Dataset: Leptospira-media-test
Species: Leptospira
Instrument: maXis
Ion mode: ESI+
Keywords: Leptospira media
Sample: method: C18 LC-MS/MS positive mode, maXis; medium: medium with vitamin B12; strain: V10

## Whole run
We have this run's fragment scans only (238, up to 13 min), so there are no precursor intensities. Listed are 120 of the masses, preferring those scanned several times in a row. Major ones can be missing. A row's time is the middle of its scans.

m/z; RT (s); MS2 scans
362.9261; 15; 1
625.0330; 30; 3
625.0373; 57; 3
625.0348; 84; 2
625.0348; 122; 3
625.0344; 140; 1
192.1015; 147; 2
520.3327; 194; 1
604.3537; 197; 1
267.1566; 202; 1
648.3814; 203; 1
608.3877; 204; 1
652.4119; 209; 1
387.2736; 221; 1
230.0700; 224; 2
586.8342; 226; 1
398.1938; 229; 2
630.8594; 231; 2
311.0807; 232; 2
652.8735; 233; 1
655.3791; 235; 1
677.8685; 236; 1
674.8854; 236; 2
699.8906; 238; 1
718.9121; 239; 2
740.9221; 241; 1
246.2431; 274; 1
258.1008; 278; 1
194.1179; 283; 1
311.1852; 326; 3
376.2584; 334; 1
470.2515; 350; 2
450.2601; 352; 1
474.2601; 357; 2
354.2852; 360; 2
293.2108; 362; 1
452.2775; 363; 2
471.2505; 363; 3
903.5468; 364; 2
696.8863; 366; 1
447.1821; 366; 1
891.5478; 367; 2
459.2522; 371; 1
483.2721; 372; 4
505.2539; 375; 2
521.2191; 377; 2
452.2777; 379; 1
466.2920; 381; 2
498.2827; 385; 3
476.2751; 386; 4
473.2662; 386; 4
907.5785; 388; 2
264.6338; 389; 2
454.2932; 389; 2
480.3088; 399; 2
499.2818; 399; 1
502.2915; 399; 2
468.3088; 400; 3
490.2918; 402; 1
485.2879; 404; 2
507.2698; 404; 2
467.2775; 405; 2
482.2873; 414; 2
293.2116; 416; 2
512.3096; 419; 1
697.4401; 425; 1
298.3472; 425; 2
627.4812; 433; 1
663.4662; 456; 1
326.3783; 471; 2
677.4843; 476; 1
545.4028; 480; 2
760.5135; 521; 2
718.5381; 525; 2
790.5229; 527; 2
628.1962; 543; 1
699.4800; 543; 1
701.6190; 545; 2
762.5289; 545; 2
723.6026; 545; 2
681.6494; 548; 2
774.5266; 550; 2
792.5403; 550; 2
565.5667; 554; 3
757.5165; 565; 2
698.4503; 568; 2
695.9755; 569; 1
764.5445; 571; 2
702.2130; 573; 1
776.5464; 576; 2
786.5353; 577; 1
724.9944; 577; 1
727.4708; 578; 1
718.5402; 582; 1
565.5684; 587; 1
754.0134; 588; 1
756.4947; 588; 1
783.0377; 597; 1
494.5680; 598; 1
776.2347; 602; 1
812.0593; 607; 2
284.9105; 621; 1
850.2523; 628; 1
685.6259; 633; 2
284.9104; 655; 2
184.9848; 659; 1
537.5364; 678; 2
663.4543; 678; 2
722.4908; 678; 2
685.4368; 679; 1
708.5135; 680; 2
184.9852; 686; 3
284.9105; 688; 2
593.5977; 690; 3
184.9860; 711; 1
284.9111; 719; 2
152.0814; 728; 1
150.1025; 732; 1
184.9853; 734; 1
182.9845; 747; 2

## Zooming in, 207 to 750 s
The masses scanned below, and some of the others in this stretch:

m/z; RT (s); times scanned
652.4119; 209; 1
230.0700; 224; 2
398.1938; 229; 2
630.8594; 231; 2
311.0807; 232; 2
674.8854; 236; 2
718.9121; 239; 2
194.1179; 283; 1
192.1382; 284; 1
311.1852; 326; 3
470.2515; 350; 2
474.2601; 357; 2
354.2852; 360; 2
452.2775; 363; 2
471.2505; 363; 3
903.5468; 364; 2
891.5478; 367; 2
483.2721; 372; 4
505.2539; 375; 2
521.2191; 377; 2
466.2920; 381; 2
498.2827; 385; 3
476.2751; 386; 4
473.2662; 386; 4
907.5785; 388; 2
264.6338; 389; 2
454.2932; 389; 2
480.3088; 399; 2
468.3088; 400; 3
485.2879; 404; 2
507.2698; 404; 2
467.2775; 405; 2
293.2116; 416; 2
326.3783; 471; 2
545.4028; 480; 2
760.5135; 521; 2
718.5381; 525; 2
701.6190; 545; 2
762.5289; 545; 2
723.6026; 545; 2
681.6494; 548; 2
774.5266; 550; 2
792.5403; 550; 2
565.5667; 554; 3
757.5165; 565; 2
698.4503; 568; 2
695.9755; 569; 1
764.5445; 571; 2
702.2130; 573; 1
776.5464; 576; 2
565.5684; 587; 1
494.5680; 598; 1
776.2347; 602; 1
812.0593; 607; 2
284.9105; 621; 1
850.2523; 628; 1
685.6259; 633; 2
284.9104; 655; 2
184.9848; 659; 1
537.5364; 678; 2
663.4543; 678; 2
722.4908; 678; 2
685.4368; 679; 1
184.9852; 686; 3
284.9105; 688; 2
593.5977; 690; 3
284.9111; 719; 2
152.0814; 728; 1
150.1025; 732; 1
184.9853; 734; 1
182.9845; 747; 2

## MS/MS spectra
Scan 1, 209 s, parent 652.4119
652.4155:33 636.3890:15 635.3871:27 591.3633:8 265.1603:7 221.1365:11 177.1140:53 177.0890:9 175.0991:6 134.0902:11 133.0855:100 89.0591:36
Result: The ion is C28H62NO15+. Class: Organooxygen compounds.
Peak assignments: 652.4155: C28H62NO15+ (precursor) | 635.3871: C28H59O15+ loss of NH3 | 177.1140: C11H15NO+• | 133.0855: C6H13O3+ | 89.0591: C4H9O2+

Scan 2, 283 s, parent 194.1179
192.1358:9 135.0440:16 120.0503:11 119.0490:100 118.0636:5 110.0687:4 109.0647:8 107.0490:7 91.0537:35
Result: The ion is C11H16NO2+. Class: Benzene and substituted derivatives.
Peak assignments: 135.0440: C8H7O2+ loss of C3H9N | 119.0490: C8H7O+ loss of C3H9NO | 109.0647: C7H9O+ loss of C4H7NO | 107.0490: C7H7O+ loss of C4H9NO | 91.0537: C7H7+

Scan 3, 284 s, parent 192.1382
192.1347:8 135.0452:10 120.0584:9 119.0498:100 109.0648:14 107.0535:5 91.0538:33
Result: The ion is C12H18NO+. Class: Benzene and substituted derivatives.
Peak assignments: 119.0498: C8H7O+ loss of C4H11N | 109.0648: C7H9O+ loss of C5H9N | 91.0538: C7H7+

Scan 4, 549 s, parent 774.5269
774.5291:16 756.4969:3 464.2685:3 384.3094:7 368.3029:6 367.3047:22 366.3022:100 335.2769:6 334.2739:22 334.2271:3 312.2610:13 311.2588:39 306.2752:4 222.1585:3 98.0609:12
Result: [M+H]+ of C41H76NO10P; probably CCCCCCC=CCCCCCCCC(=O)OCC(O)COP(=O)(O)OCC(NC(=O)CCCCCCCC=CCCCCCCCCC)C(=O)O or a near isomer.
Peak assignments: 774.5291: C41H77NO10P+ (precursor) | 384.3094: C22H42NO4+ | 366.3022: C22H40NO3+ | 334.2739: C21H36NO2+ | 311.2588: C19H35O3+ | 98.0609: C5H8NO+

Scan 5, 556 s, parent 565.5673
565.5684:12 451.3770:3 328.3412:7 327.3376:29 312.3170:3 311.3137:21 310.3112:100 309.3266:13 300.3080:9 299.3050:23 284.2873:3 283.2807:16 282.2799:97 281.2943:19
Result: [M+H]+ of C36H72N2O2; probably N-[2-(hexadecanoylamino)ethyl]octadecanamide, CCCCCCCCCCCCCCCCCC(=O)NCCNC(=O)CCCCCCCCCCCCCCC or a near isomer. Class: Fatty Acyls.
Peak assignments: 565.5684: C36H73N2O2+ (precursor) | 327.3376: C20H43N2O+ | 310.3112: C20H40NO+ | 309.3266: C20H41N2+ | 299.3050: C18H39N2O+ | 282.2799: C18H36NO+ | 281.2943: C18H37N2+

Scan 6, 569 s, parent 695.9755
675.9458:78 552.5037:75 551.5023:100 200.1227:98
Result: Reads as inorganic or metal-containing ion.

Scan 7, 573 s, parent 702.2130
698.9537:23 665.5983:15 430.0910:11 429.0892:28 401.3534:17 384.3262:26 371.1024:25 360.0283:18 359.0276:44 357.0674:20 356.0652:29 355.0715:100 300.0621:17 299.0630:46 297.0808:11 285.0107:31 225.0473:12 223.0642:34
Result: Reads as siloxane background ion.

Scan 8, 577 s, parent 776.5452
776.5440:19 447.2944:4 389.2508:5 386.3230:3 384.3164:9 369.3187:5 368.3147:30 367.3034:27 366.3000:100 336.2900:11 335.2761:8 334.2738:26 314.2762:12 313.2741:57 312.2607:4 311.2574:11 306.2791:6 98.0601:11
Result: Tentatively CCCCCCCCCC=CCCCCCCCC(=O)NC(COP(=O)(O)OCC(O)COC(=O)CCCCCCCCCCCCCCC)C(=O)O or a related isomer (C41H78NO10P, [M+H]+).
Peak assignments: 776.5440: C41H79NO10P+ (precursor) | 389.2508: C20H37O7+ | 368.3147: C22H42NO3+ | 366.3000: C22H40NO3+ | 336.2900: C21H38NO2+ | 334.2738: C21H36NO2+ | 313.2741: C19H37O3+ | 311.2574: C19H35O3+ | 306.2791: C20H36NO+ | 98.0601: C5H8NO+

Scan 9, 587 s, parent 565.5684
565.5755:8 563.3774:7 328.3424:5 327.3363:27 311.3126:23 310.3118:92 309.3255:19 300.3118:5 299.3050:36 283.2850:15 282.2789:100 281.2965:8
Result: [M+H]+ of C36H72N2O2; probably N-[2-(hexadecanoylamino)ethyl]octadecanamide, CCCCCCCCCCCCCCCCCC(=O)NCCNC(=O)CCCCCCCCCCCCCCC or a near isomer. Class: Fatty Acyls.
Peak assignments: 327.3363: C20H43N2O+ | 310.3118: C20H40NO+ | 309.3255: C20H41N2+ | 299.3050: C18H39N2O+ | 282.2789: C18H36NO+ | 281.2965: C18H37N2+

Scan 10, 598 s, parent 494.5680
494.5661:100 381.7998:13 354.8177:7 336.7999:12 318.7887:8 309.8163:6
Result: Reads as inorganic or metal-containing ion.

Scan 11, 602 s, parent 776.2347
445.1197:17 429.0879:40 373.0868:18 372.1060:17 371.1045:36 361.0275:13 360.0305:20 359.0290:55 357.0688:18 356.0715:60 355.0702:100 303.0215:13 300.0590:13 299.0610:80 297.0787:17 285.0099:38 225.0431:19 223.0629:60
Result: Reads as siloxane background ion.

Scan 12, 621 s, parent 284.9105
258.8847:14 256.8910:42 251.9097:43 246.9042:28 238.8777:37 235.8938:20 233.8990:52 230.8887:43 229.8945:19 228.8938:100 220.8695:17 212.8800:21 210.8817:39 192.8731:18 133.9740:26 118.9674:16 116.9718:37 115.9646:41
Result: Reads as inorganic or metal-containing ion.

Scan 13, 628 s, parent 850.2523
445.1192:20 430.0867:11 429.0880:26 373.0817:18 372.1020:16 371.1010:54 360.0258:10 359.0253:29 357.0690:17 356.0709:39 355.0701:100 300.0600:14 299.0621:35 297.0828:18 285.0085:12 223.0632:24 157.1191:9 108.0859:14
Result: Reads as siloxane background ion.

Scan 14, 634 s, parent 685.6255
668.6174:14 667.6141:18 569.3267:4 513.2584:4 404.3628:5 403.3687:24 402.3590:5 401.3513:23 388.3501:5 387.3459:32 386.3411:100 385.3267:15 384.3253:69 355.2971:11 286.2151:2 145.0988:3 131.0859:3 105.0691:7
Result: Tentative composition C44H81N2O3+.
Peak assignments: 668.6174: C44H80N2O2+• | 667.6141: C44H79N2O2+ loss of H2O | 403.3687: C26H47N2O+ | 401.3513: C26H45N2O+ | 386.3411: C26H44NO+ | 384.3253: C26H42NO+ | 105.0691: C8H9+
Possible structures for C44H80N2O3 [M+H]+ (probability): 0.26 CCCCCCCCCCCCCCCCCC(=O)NCc1cccc(CNC(=O)CCCCCCCCCCC(O)CCCCCC)c1 | 0.74 other

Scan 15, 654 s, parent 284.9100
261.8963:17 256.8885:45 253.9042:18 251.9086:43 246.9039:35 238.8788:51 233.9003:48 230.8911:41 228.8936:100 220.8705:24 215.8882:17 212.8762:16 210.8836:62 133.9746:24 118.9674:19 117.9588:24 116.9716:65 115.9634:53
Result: Reads as inorganic or metal-containing ion.

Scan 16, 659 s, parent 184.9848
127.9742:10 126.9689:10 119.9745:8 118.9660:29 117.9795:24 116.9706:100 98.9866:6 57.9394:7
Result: Reads as inorganic or metal-containing ion.

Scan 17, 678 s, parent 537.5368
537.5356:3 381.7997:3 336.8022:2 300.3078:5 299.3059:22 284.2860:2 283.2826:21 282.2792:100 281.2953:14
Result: Tentatively N-[2-(hexadecanoylamino)ethyl]hexadecanamide, CCCCCCCCCCCCCCCC(=O)NCCNC(=O)CCCCCCCCCCCCCCC or a related isomer (C34H68N2O2, [M+H]+). Class: Fatty Acyls.
Peak assignments: 537.5356: C34H69N2O2+ (precursor) | 299.3059: C18H39N2O+ | 282.2792: C18H36NO+ | 281.2953: C18H37N2+

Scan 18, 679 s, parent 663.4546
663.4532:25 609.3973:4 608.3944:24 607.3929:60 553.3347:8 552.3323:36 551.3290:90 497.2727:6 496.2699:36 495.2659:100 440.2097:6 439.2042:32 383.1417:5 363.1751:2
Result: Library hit: Tris(2,4-di-tert-butylphenyl)phosphate; C42H63O4P; [M+H]+; c1(C(C)(C)C)cc(C(C)(C)C)ccc1OP(=O)(Oc1ccc(C(C)(C)C)cc1C(C)(C)C)Oc1ccc(C(C)(C)C)cc1C(C)(C)C.
Peak assignments: 663.4532: C42H64O4P+ (precursor) | 607.3929: C38H56O4P+ loss of C4H8 | 551.3290: C34H48O4P+ | 495.2659: C30H40O4P+ | 439.2042: C26H32O4P+ | 383.1417: C22H24O4P+

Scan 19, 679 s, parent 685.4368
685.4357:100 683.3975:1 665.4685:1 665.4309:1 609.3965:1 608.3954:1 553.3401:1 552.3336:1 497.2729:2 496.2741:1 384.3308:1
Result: Elutes with scan 18, and the two masses fit one molecule, C42H63O4P, as [M+H]+ there and [M+Na]+ here. The ion is then C42H63NaO4P+.

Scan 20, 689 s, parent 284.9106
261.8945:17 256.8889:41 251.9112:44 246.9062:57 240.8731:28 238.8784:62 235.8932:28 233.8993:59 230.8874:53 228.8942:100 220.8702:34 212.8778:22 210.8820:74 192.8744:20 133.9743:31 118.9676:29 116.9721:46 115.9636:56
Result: Reads as inorganic or metal-containing ion.

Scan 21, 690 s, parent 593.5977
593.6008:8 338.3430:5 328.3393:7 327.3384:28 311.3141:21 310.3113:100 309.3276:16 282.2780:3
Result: [M+H]+ of C38H76N2O2; probably CCCCCCCCCCCCCCCCCC(=O)NCCNC(=O)CCCCCCCCCCCCCCCCC or a near isomer. Class: Fatty Acyls.
Peak assignments: 593.6008: C38H77N2O2+ (precursor) | 338.3430: C22H44NO+ | 327.3384: C20H43N2O+ | 310.3113: C20H40NO+ | 309.3276: C20H41N2+

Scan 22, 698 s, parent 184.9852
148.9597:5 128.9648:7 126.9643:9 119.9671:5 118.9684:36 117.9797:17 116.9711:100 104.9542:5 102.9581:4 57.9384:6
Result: Reads as inorganic or metal-containing ion.

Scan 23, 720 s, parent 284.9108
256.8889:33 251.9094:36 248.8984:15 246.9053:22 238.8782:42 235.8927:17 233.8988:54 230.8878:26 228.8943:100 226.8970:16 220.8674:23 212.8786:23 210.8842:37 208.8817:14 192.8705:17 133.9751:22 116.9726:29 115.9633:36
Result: Reads as inorganic or metal-containing ion.

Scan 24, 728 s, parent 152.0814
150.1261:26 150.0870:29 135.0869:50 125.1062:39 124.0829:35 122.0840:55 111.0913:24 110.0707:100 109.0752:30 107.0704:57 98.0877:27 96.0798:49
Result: The ion is C7H10N3O+.

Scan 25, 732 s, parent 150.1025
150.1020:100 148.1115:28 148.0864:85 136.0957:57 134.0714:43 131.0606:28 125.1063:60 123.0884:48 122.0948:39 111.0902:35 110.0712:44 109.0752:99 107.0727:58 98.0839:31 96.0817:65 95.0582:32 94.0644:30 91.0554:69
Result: Tentative composition C8H12N3+. A better scan would help confirm this.

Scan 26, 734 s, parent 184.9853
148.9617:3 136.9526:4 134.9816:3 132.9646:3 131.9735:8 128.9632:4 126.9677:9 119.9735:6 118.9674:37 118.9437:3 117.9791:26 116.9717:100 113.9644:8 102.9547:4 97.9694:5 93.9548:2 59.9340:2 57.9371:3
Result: Reads as inorganic or metal-containing ion.

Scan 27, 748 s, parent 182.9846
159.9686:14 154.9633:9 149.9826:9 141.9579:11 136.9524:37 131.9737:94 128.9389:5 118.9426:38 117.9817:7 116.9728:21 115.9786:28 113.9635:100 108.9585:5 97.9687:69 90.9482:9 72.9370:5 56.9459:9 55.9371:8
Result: Reads as inorganic or metal-containing ion.

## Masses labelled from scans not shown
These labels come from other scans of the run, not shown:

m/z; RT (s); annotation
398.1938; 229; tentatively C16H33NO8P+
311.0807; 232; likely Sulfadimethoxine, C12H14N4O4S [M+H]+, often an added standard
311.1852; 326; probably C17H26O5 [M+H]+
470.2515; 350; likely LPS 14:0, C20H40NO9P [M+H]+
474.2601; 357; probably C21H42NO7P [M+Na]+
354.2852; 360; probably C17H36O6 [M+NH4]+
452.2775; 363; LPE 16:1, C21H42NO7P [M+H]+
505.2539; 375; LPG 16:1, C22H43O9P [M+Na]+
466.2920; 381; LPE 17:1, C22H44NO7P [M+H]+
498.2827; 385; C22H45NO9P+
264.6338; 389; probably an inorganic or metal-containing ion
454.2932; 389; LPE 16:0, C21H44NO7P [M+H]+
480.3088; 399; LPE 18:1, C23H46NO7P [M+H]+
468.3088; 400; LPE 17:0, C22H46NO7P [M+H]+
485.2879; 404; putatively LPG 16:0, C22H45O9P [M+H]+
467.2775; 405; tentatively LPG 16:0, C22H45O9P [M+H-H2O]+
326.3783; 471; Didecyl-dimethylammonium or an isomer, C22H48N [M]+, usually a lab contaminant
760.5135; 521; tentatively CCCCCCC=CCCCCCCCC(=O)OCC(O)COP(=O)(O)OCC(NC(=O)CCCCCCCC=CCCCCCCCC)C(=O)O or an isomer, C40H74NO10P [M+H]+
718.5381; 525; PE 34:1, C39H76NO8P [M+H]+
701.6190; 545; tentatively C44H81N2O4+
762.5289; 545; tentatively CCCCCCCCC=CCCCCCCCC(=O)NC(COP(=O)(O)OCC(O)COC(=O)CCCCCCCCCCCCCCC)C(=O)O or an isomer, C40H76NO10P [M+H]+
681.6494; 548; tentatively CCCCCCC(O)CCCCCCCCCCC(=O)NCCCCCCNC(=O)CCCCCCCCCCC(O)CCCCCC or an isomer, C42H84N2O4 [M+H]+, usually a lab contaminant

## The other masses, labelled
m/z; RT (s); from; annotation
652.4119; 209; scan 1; C28H62NO15+
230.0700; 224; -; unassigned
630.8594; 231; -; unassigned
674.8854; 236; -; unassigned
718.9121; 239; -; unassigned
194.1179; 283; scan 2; C11H16NO2+
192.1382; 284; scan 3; C12H18NO+
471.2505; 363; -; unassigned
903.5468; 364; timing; probably [2M+H]+ of the molecule that gives 452.2775 (LPE 16:1)
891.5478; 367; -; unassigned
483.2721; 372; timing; probably [M+H]+ of the molecule that gives 505.2539 (LPG 16:1)
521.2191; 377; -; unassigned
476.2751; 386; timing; probably [M+Na]+ of the molecule that gives 454.2932 (LPE 16:0)
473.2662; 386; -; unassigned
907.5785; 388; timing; probably [2M+H]+ of the molecule that gives 454.2932 (LPE 16:0)
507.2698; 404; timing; probably [M+Na]+ of the molecule that gives 485.2879 (putatively LPG 16:0)
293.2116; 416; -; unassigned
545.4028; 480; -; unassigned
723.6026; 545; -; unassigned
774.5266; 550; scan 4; likely CCCCCCC=CCCCCCCCC(=O)OCC(O)COP(=O)(O)OCC(NC(=O)CCCCCCCC=CCCCCCCCCC)C(=O)O or an isomer, C41H76NO10P [M+H]+
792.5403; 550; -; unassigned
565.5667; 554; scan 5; likely N-[2-(hexadecanoylamino)ethyl]octadecanamide or an isomer, C36H72N2O2 [M+H]+, usually a lab contaminant
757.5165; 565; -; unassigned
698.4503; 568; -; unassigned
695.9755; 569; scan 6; probably an inorganic or metal-containing ion
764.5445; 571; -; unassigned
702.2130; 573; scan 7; probably a siloxane background ion
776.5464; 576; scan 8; tentatively CCCCCCCCCC=CCCCCCCCC(=O)NC(COP(=O)(O)OCC(O)COC(=O)CCCCCCCCCCCCCCC)C(=O)O or an isomer, C41H78NO10P [M+H]+
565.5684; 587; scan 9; likely N-[2-(hexadecanoylamino)ethyl]octadecanamide or an isomer, C36H72N2O2 [M+H]+, usually a lab contaminant
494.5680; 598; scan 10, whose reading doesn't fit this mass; unassigned
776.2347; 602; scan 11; probably a siloxane background ion
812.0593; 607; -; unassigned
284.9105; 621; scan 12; probably an inorganic or metal-containing ion
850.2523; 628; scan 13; probably a siloxane background ion
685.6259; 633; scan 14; tentatively C44H81N2O3+
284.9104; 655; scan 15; probably an inorganic or metal-containing ion
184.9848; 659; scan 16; probably an inorganic or metal-containing ion
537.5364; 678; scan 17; tentatively N-[2-(hexadecanoylamino)ethyl]hexadecanamide or an isomer, C34H68N2O2 [M+H]+, usually a lab contaminant
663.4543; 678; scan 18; putatively Tris(2,4-di-tert-butylphenyl)phosphate, C42H63O4P [M+H]+, usually a lab contaminant
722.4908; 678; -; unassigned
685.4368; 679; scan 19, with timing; probably [M+Na]+ of the molecule that gives 663.4543 (putatively Tris(2,4-di-tert-butylphenyl)phosphate), usually a lab contaminant
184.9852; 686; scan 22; probably an inorganic or metal-containing ion
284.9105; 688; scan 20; probably an inorganic or metal-containing ion
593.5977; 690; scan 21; likely CCCCCCCCCCCCCCCCCC(=O)NCCNC(=O)CCCCCCCCCCCCCCCCC or an isomer, C38H76N2O2 [M+H]+, usually a lab contaminant
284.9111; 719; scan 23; probably an inorganic or metal-containing ion
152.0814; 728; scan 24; probably C7H10N3O+
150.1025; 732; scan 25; tentatively C8H12N3+
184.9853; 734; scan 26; probably an inorganic or metal-containing ion
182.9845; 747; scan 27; probably an inorganic or metal-containing ion

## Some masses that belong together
- At 363 s, 2 masses probably come from one molecule, LPE 16:1 (C21H42NO7P): 452.2775 [M+H]+ and 903.5468 [2M+H]+.
- At 375 s, 2 masses probably come from one molecule, LPG 16:1 (C22H43O9P): 505.2539 [M+Na]+ and 483.2721 [M+H]+.
- At 389 s, 3 masses probably come from one molecule, LPE 16:0 (C21H44NO7P): 454.2932 [M+H]+, 476.2751 [M+Na]+ and 907.5785 [2M+H]+.
- At 404 s, 2 masses probably come from one molecule, putatively LPG 16:0 (C22H45O9P): 485.2879 [M+H]+ and 507.2698 [M+Na]+.
- At 678 s, 2 masses probably come from one molecule, putatively Tris(2,4-di-tert-butylphenyl)phosphate (C42H63O4P), usually a lab contaminant: 663.4543 [M+H]+ and 685.4368 [M+Na]+.